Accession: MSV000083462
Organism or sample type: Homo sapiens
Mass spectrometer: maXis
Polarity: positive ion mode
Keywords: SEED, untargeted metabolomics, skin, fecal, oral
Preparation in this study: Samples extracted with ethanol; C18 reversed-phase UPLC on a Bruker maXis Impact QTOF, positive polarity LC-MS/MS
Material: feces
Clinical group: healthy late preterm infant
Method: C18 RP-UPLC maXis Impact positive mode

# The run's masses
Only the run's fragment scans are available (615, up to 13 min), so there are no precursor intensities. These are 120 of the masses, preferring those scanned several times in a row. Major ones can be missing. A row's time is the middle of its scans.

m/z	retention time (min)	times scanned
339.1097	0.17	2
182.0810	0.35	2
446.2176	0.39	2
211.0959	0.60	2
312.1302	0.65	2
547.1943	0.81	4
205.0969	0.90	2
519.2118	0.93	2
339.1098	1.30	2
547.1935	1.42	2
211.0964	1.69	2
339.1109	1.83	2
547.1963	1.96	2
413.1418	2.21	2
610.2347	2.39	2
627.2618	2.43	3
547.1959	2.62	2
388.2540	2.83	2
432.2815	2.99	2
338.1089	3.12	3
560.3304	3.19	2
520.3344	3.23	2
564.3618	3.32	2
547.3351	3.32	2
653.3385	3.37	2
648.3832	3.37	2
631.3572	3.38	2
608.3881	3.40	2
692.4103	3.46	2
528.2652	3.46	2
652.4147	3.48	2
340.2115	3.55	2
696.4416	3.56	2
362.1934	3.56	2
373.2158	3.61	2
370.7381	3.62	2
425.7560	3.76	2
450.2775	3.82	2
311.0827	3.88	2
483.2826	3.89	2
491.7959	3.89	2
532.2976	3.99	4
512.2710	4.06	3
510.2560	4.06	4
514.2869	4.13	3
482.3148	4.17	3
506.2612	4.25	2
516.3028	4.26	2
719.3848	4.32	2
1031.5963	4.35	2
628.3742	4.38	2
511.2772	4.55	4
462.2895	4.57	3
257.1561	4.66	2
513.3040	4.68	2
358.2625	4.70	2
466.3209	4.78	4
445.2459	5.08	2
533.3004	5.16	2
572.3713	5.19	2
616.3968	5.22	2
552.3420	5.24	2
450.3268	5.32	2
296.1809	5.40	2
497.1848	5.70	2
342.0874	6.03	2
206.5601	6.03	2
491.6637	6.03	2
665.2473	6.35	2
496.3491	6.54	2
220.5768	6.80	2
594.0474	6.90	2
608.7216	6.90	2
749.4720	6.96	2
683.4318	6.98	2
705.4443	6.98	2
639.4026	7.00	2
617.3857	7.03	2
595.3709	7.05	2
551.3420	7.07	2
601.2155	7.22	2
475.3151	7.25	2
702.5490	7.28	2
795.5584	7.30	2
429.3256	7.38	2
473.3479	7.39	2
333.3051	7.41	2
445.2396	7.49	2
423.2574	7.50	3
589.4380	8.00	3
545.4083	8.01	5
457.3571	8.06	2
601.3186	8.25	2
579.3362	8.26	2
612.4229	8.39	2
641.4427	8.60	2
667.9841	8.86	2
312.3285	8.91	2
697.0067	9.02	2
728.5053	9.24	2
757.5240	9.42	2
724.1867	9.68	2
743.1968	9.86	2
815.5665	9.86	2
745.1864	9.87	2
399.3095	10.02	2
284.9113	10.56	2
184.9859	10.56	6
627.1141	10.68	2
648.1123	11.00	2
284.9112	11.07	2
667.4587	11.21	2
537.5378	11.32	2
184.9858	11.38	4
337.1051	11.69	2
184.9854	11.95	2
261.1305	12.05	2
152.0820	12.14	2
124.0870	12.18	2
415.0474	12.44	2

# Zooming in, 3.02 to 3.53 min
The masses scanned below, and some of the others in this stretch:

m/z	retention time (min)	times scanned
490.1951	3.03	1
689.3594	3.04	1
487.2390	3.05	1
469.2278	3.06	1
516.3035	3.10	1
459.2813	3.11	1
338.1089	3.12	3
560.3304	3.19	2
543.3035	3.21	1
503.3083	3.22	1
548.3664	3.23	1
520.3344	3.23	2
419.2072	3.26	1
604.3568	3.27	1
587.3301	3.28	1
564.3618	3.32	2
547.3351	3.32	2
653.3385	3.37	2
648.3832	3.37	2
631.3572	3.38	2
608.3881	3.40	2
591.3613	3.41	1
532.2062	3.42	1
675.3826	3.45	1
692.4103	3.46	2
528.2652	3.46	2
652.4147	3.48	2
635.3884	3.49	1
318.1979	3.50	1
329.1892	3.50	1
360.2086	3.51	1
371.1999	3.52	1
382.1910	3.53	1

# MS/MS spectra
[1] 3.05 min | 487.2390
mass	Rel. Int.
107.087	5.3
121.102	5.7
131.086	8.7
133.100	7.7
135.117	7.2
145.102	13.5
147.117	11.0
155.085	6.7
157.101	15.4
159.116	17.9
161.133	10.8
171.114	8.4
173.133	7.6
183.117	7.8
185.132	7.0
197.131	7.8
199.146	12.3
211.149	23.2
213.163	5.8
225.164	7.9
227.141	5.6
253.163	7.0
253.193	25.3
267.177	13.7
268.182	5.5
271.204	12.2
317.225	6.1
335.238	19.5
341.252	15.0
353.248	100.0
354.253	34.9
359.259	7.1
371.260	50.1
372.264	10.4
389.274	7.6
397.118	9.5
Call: Ion formula probably C24H39O8S+. Confidence 0.77.
Peak assignments:
- 107.087 C8H11+
- 121.102 C9H13+
- 131.086 C10H11+
- 133.100 C10H13+
- 135.117 C10H15+
- 145.102 C11H13+
- 147.117 C11H15+
- 155.085 C12H11+
- 157.101 C12H13+
- 159.116 C12H15+
- 161.133 C12H17+
- 173.133 C13H17+
- 183.117 C14H15+
- 185.132 C14H17+
- 197.131 C15H17+
- 211.149 C16H19+
- 213.163 C16H21+
- 225.164 C17H21+
- 227.141 C16H19O+
- 253.193 C19H25+
- 271.204 C19H27O+
- 335.238 C21H35OS+
- 371.260 C21H39O3S+
- 389.274 C24H37O4+
Structure candidates for C24H38O8S [M+H]+, most likely first:
- 0.21 CC(CCC(=O)O)C1CCC2C3C(OS(=O)(=O)O)CC4CC(=O)CCC4(C)C3CC(O)C12C
- 0.03 CC(CCC(=O)O)C1CCC2C3C(O)C=C4CC(OS(=O)(=O)O)CCC4(C)C3CC(O)C12C (in silico)
- 0.76 other

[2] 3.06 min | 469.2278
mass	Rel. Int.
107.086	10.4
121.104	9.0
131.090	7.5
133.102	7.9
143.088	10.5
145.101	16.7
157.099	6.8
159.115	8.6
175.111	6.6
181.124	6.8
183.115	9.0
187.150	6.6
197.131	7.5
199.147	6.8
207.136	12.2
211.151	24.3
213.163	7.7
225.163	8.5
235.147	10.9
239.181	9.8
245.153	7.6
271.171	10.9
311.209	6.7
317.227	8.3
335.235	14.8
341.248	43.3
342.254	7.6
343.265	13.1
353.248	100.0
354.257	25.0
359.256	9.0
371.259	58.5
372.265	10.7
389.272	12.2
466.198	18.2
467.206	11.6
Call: Ion formula probably C24H37O7S+. Confidence 0.54.
Peak assignments:
- 107.086 C8H11+
- 131.090 C7H15S+
- 133.102 C10H13+
- 143.088 C8H15S+
- 145.101 C11H13+
- 175.111 C12H15O+
- 181.124 C11H17O2+
- 187.150 C14H19+
- 199.147 C15H19+
- 207.136 C13H19O2+
- 213.163 C16H21+
- 225.163 C17H21+
- 235.147 C18H19+
- 245.153 C16H21O2+
- 311.209 C14H31O7+
- 343.265 C23H35O2+
- 353.248 C21H37O2S+
- 359.256 C23H35O3+
- 371.259 C24H35O3+
- 389.272 C24H37O4+

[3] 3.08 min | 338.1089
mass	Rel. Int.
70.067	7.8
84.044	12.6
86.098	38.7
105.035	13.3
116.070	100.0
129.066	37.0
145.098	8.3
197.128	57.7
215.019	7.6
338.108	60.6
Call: Small ions: 116.070 C5H10NO2+, 86.098 C5H12N+. No formula scored well. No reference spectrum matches.

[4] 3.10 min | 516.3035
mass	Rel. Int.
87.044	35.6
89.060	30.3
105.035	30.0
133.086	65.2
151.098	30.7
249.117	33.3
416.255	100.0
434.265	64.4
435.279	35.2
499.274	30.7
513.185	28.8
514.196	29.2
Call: Ion formula probably C22H46NO12+. This scan alone may not settle the call. Confidence 0.76.
Peak assignments:
- 87.044 C4H7O2+
- 89.060 C4H9O2+
- 105.035 C7H5O+
- 133.086 C6H13O3+
- 151.098 C6H15O4+
- 416.255 C17H38NO10+
- 499.274 C22H43O12+

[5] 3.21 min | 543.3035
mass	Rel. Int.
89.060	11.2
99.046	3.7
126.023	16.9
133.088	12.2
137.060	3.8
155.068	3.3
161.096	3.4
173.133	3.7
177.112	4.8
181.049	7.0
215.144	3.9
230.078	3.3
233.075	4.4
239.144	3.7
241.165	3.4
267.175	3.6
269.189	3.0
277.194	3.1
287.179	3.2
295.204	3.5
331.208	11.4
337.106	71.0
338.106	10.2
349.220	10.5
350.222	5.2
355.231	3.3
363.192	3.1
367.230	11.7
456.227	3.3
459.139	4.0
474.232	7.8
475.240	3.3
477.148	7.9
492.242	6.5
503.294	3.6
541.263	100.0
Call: Composition C24H47O13+; not identified further. This scan alone may not settle the call. Some main peaks are unassigned, so the spectrum may be mixed.

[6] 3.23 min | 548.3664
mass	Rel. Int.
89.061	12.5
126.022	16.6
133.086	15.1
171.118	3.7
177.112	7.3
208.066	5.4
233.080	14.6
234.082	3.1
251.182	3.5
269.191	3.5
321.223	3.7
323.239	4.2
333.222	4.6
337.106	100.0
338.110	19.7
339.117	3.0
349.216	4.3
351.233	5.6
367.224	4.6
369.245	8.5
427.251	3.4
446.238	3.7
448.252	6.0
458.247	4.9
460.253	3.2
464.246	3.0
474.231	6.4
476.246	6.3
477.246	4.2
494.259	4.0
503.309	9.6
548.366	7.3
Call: Ion formula probably C24H54NO12+. This scan alone may not settle the call. Some main peaks are unassigned, so the spectrum may be mixed.

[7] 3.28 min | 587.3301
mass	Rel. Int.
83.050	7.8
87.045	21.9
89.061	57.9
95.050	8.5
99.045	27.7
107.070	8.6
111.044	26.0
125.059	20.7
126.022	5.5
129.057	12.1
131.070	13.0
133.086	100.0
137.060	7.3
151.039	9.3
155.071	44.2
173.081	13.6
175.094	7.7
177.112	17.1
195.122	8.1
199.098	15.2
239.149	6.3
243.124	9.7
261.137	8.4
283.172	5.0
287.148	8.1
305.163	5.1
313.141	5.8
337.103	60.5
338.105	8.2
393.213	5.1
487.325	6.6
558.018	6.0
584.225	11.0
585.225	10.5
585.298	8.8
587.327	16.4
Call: Ion formula probably C26H51O14+. Confidence 0.73.
Peak assignments:
- 83.050 C5H7O+
- 87.045 C4H7O2+
- 89.061 C4H9O2+
- 95.050 C6H7O+
- 99.045 C5H7O2+
- 107.070 C4H11O3+
- 111.044 C6H7O2+
- 125.059 C7H9O2+
- 131.070 C6H11O3+
- 133.086 C6H13O3+
- 137.060 C8H9O2+
- 151.039 C8H7O3+
- 155.071 C8H11O3+
- 173.081 C8H13O4+
- 177.112 C8H17O4+
- 195.122 C8H19O5+
- 199.098 C10H15O4+
- 239.149 C10H23O6+
- 243.124 C12H19O5+
- 261.137 C12H21O6+
- 283.172 C19H23O2+
- 287.148 C14H23O6+
- 305.163 C14H25O7+
- 313.141 C19H21O4+
- 393.213 C18H33O9+
- 587.327 C26H51O14+ (precursor)

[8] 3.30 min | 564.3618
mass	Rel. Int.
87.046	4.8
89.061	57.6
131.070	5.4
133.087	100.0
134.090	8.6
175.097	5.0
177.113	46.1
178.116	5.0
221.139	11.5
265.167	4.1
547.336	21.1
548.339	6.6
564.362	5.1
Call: [M+NH4]+, C24H50O13, OCCOCCOCCOCCOCCOCCOCCOCCOCCOCCOCCOCCO, dodecaethylene glycol [level 2]. Compound class: Organic oxygen compounds / Organooxygen compounds.
Peak assignments:
- 87.046 C4H7O2+
- 89.061 C4H9O2+ from *CCOCCO
- 131.070 C6H11O3+
- 133.087 C6H13O3+ from *CCOCCOCCO
- 175.097 C8H15O4+
- 177.113 C8H17O4+ from *CCOCCOCCOCCO
- 221.139 C10H21O5+ from *CCOCCOCCOCCOCCO
- 265.167 C12H25O6+ from *CCOCCOCCOCCOCCOCCO
- 547.336 C24H51O13+
- 564.362 C24H54NO13+ (precursor)

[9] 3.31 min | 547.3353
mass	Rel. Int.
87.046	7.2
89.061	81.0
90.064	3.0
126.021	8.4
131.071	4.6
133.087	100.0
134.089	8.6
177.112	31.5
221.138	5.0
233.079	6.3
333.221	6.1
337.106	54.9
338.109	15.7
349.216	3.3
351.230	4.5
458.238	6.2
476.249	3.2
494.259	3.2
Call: Elutes with scan 8, and together they fit one molecule, C24H50O13, as [M+NH4]+ there and [M+H]+ here. [M+H]+ of C24H50O13, probably dodecaethylene glycol, OCCOCCOCCOCCOCCOCCOCCOCCOCCOCCOCCOCCO. Confidence 0.76. Likely class: Organooxygen compounds.
Peak assignments:
- 87.046 C4H7O2+
- 89.061 C4H9O2+ from *CCOCCO
- 131.071 C6H11O3+
- 133.087 C6H13O3+ from *CCOCCOCCO
- 177.112 C8H17O4+ from *CCOCCOCCOCCO
- 221.138 C10H21O5+ from *CCOCCOCCOCCOCCO
Structure candidates for C24H50O13 [M+H]+, most likely first:
- 0.76 dodecaethylene glycol, OCCOCCOCCOCCOCCOCCOCCOCCOCCOCCOCCOCCO
- 0.24 other

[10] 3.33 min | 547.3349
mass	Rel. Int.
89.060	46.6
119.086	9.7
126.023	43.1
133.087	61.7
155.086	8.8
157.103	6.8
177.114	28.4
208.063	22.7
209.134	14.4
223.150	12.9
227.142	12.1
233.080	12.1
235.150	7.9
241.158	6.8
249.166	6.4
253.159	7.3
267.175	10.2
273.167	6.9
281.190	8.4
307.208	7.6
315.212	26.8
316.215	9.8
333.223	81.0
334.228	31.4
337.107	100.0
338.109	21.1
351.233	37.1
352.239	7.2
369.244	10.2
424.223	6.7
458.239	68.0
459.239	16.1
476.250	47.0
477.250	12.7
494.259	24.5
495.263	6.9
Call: Appears at about the same time as scan 8, and the two masses fit one molecule, C24H50O13, as [M+NH4]+ there and [M+H]+ here. The ion is then C24H51O13+.

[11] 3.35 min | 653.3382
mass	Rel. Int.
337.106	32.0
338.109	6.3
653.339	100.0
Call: Ion formula probably C28H54NaO15+. This ion alone may not settle the call. Confidence 0.72.

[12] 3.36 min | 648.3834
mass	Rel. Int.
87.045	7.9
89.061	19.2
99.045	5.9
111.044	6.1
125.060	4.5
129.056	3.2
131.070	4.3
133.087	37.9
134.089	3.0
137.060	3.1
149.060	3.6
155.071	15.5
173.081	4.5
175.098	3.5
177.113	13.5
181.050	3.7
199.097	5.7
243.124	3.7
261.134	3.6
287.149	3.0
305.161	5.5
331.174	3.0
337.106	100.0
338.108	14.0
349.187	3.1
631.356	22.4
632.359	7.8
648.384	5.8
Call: C28H58NO15+; most likely C28H54O15 as [M+NH4]+. No structure assigned. Confidence 0.74.
Peak assignments:
- 87.045 C4H7O2+
- 89.061 C4H9O2+
- 99.045 C5H7O2+
- 111.044 C6H7O2+
- 125.060 C7H9O2+
- 131.070 C6H11O3+
- 133.087 C6H13O3+
- 155.071 C8H11O3+
- 173.081 C8H13O4+
- 177.113 C8H17O4+
- 199.097 C10H15O4+
- 305.161 C14H25O7+
- 631.356 C28H55O15+
- 648.384 C28H58NO15+ (precursor)
Structure candidates for C28H54O15 [M+NH4]+, most likely first:
- 0.04 O=C(O)CCCCC(=O)OCCOCCOCCOCCOCCOCCOCCOCCOCCOCCOCCO
- 0.03 OCCOCCOCCOCCOCCOCCOC1COC2C(OCCOCCOCCOCCOCCO)COC12 (in silico)
- 0.03 O=C(CCCCC(=O)OCCOCCOCCOCCOCCOCCO)OCCOCCOCCOCCOCCO (in silico)
- 0.90 other

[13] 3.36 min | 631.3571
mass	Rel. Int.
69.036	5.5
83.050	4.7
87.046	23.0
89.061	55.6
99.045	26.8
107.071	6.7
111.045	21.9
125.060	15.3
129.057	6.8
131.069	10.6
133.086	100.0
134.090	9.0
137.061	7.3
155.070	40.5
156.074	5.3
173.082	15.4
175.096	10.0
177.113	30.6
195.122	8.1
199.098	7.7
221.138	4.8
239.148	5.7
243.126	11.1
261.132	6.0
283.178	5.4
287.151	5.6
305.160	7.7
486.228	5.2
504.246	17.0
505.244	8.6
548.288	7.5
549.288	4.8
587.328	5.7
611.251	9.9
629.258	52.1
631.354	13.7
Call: Elutes with scan 12, and together they fit one molecule, C28H54O15, as [M+NH4]+ there and [M+H]+ here. The ion is then C28H55O15+.
Peak assignments:
- 83.050 C5H7O+
- 87.046 C4H7O2+
- 89.061 C4H9O2+
- 99.045 C5H7O2+
- 107.071 C4H11O3+
- 111.045 C6H7O2+
- 125.060 C7H9O2+
- 131.069 C6H11O3+
- 133.086 C6H13O3+
- 137.061 C8H9O2+
- 155.070 C8H11O3+
- 173.082 C8H13O4+
- 175.096 C8H15O4+
- 177.113 C8H17O4+
- 195.122 C8H19O5+
- 199.098 C10H15O4+
- 221.138 C10H21O5+
- 239.148 C10H23O6+
- 243.126 C12H19O5+
- 261.132 C12H21O6+
- 283.178 C12H27O7+
- 287.151 C14H23O6+
- 305.160 C14H25O7+
- 549.288 C26H45O12+
- 587.328 C26H51O14+
- 631.354 C28H55O15+ (precursor)
Structure candidates for C28H54O15 [M+H]+, most likely first:
- 0.05 OCCOCCOCCOCCOCCOCCOC1COC2C(OCCOCCOCCOCCOCCO)COC12 (in silico)
- 0.04 O=C(O)CCCCC(=O)OCCOCCOCCOCCOCCOCCOCCOCCOCCOCCOCCO
- 0.03 O=C(CCCCC(=O)OCCOCCOCCOCCOCCOCCO)OCCOCCOCCOCCOCCO (in silico)
- 0.88 other

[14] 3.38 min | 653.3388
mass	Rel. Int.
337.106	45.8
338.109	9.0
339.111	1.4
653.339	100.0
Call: Comes out with scan 12, and together they fit one molecule, C28H54O15, as [M+NH4]+ there and [M+Na]+ here. So this ion is probably C28H54NaO15+.

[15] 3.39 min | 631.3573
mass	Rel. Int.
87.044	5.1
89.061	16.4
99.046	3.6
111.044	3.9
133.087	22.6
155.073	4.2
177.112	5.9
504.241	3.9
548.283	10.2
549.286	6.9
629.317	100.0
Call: Comes out with scan 12, and the two masses fit one molecule, C28H54O15, as [M+NH4]+ there and [M+H]+ here. That would make the ion C28H55O15+.

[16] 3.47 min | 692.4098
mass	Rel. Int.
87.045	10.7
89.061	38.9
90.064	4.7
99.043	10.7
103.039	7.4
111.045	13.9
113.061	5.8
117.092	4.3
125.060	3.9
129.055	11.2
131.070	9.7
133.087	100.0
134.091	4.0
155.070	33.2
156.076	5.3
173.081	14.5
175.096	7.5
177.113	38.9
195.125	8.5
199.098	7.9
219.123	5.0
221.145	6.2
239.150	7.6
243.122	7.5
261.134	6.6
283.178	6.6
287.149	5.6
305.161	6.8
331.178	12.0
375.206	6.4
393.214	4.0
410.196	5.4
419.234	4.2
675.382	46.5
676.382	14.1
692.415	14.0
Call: C30H62NO16+; most likely C30H58O16 as [M+NH4]+. No structure assigned. This scan alone may not settle the call. Confidence 0.86.
Peak assignments:
- 87.045 C4H7O2+
- 89.061 C4H9O2+
- 99.043 C5H7O2+
- 103.039 C4H7O3+
- 111.045 C6H7O2+
- 113.061 C6H9O2+
- 117.092 C6H13O2+
- 129.055 C6H9O3+
- 131.070 C6H11O3+
- 133.087 C6H13O3+
- 155.070 C8H11O3+
- 173.081 C8H13O4+
- 175.096 C8H15O4+
- 177.113 C8H17O4+
- 195.125 C8H19O5+
- 199.098 C10H15O4+
- 219.123 C10H19O5+
- 239.150 C10H23O6+
- 243.122 C12H19O5+
- 261.134 C12H21O6+
- 283.178 C12H27O7+
- 287.149 C14H23O6+
- 305.161 C14H25O7+
- 331.178 C16H27O7+
- 675.382 C30H59O16+
- 676.382 C29H58NO16+
- 692.415 C30H62NO16+ (precursor)
Structure candidates for C30H58O16 [M+NH4]+, most likely first:
- 0.07 OCCOCCOCCOCCOCCOCCOC1COC2C(OCCOCCOCCOCCOCCOCCO)COC12 (in silico)
- 0.03 O=C(O)CCCCC(=O)OCCOCCOCCOCCOCCOCCOCCOCCOCCOCCOCCOCCO
- 0.03 O=C(CCCCC(=O)OCCOCCOCCOCCOCCOCCO)OCCOCCOCCOCCOCCOCCO (in silico)
- 0.87 other

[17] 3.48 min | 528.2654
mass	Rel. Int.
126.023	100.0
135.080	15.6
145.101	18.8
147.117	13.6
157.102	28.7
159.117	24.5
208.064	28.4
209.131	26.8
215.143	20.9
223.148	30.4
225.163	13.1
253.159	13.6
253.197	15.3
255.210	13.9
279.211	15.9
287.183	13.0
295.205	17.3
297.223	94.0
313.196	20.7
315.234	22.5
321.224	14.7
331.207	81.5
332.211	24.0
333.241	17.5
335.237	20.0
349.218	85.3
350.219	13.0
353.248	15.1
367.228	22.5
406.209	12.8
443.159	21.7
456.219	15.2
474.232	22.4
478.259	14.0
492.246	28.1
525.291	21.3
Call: C26H42NO8S+; most likely C26H41NO8S as [M+H]+. No structure assigned. Confidence 0.73. Likely class: Steroids and steroid derivatives.
Peak assignments:
- 126.023 C2H8NO3S+
- 135.080 C9H11O+
- 145.101 C11H13+
- 147.117 C11H15+
- 157.102 C12H13+
- 159.117 C12H15+
- 208.064 C7H14NO4S+
- 209.131 C16H17+
- 215.143 C15H19O+
- 223.148 C17H19+
- 225.163 C17H21+
- 253.159 C18H21O+
- 255.210 C19H27+
- 279.211 C21H27+
- 295.205 C21H27O+
- 333.241 C21H33O3+
- 335.237 C24H31O+
- 406.209 C22H32NO4S+
- 456.219 C26H34NO4S+
- 474.232 C26H36NO5S+
- 492.246 C26H38NO6S+

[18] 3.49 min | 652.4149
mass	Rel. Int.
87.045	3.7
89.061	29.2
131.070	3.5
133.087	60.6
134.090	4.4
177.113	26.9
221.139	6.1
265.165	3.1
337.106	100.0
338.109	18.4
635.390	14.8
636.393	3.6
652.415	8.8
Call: Composition C28H62NO15+; not identified further. Confidence 0.98.
Peak assignments:
- 89.061 C4H9O2+
- 133.087 C6H13O3+
- 177.113 C8H17O4+
- 221.139 C10H21O5+
- 635.390 C28H59O15+
- 652.415 C28H62NO15+ (precursor)

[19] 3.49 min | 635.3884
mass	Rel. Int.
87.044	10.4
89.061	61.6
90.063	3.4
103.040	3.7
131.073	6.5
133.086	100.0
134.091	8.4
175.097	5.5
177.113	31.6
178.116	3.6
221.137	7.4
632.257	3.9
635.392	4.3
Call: [M+H]+ of C28H58O15, probably HO-PEG14-OH, OCCOCCOCCOCCOCCOCCOCCOCCOCCOCCOCCOCCOCCOCCO. Confidence 0.81.
Peak assignments:
- 87.044 C4H7O2+
- 89.061 C4H9O2+ from *CCOCCO
- 131.073 C6H11O3+
- 133.086 C6H13O3+ from *CCOCCOCCO
- 175.097 C8H15O4+
- 177.113 C8H17O4+ from *CCOCCOCCOCCO
- 221.137 C10H21O5+ from *CCOCCOCCOCCOCCO
- 635.392 C28H59O15+ (precursor)
Structure candidates for C28H58O15 [M+H]+, most likely first:
- 0.81 HO-PEG14-OH, OCCOCCOCCOCCOCCOCCOCCOCCOCCOCCOCCOCCOCCOCCO
- 0.19 other

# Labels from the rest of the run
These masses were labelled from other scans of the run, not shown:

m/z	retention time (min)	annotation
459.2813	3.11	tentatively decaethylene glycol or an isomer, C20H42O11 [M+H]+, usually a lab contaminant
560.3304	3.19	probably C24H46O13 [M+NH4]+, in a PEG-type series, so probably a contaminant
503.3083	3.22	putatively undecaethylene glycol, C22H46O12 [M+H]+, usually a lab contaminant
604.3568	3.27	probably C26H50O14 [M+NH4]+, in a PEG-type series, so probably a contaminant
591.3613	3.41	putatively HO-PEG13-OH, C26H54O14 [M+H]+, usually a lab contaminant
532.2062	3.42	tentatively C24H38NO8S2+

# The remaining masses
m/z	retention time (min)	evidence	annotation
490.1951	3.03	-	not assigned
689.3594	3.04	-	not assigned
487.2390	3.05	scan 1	tentatively C24H39O8S+
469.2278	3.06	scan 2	tentatively C24H37O7S+
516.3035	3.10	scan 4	tentatively C22H46NO12+, in a PEG-type series, so probably a contaminant
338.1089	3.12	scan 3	not assigned
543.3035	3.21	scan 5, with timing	probably [M+H]+ of the molecule that gives 560.3304 (C24H46O13), in a PEG-type series, so probably a contaminant
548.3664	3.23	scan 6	tentatively C24H54NO12+ (the spectrum may be mixed)
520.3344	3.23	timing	probably [M+NH4]+ of the molecule that gives 503.3083 (putatively undecaethylene glycol), usually a lab contaminant
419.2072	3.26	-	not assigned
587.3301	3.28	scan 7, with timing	probably [M+H]+ of the molecule that gives 604.3568 (C26H50O14), in a PEG-type series, so probably a contaminant
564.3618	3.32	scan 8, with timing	probably [M+NH4]+ of the molecule that gives 547.3351 (likely dodecaethylene glycol), usually a lab contaminant
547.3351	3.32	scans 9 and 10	likely dodecaethylene glycol, C24H50O13 [M+H]+, usually a lab contaminant
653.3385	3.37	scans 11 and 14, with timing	probably [M+Na]+ of the molecule that gives 631.3572 (C28H54O15)
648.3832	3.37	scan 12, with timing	probably [M+NH4]+ of the molecule that gives 631.3572 (C28H54O15)
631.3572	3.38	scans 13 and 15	probably C28H54O15 [M+H]+
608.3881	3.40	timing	probably [M+NH4]+ of the molecule that gives 591.3613 (putatively HO-PEG13-OH), usually a lab contaminant
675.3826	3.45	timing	probably [M+H]+ of the molecule that gives 692.4103 (C30H58O16), in a PEG-type series, so probably a contaminant
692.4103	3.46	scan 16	probably C30H58O16 [M+NH4]+, in a PEG-type series, so probably a contaminant
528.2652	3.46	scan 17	probably C26H41NO8S [M+H]+
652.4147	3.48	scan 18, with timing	probably [M+NH4]+ of the molecule that gives 635.3884 (likely HO-PEG14-OH), usually a lab contaminant
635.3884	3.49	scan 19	likely HO-PEG14-OH, C28H58O15 [M+H]+, usually a lab contaminant
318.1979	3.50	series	likely a PEG-type polymer or detergent, in a series 44.026 Da apart in neutral mass
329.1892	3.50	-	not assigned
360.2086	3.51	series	likely a PEG-type polymer or detergent, in a series 44.026 Da apart in neutral mass
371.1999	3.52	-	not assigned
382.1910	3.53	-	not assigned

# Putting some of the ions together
- At 3.19 min, 2 masses probably come from one molecule, C24H46O13, in a PEG-type series, so probably a contaminant: 560.3304 [M+NH4]+ and 543.3035 [M+H]+.
- At 3.22 min, 2 masses probably come from one molecule, putatively undecaethylene glycol (C22H46O12), usually a lab contaminant: 503.3083 [M+H]+ and 520.3344 [M+NH4]+.
- At 3.27 min, 2 masses probably come from one molecule, C26H50O14, in a PEG-type series, so probably a contaminant: 604.3568 [M+NH4]+ and 587.3301 [M+H]+.
- At 3.32 min, 2 masses probably come from one molecule, likely dodecaethylene glycol (C24H50O13), usually a lab contaminant: 547.3351 [M+H]+ and 564.3618 [M+NH4]+.
- At 3.38 min, 3 masses probably come from one molecule, C28H54O15: 631.3572 [M+H]+, 653.3385 [M+Na]+ and 648.3832 [M+NH4]+.
- At 3.41 min, 2 masses probably come from one molecule, putatively HO-PEG13-OH (C26H54O14), usually a lab contaminant: 591.3613 [M+H]+ and 608.3881 [M+NH4]+.
- At 3.46 min, 2 masses probably come from one molecule, C30H58O16, in a PEG-type series, so probably a contaminant: 692.4103 [M+NH4]+ and 675.3826 [M+H]+.
- At 3.49 min, 2 masses probably come from one molecule, likely HO-PEG14-OH (C28H58O15), usually a lab contaminant: 635.3884 [M+H]+ and 652.4147 [M+NH4]+.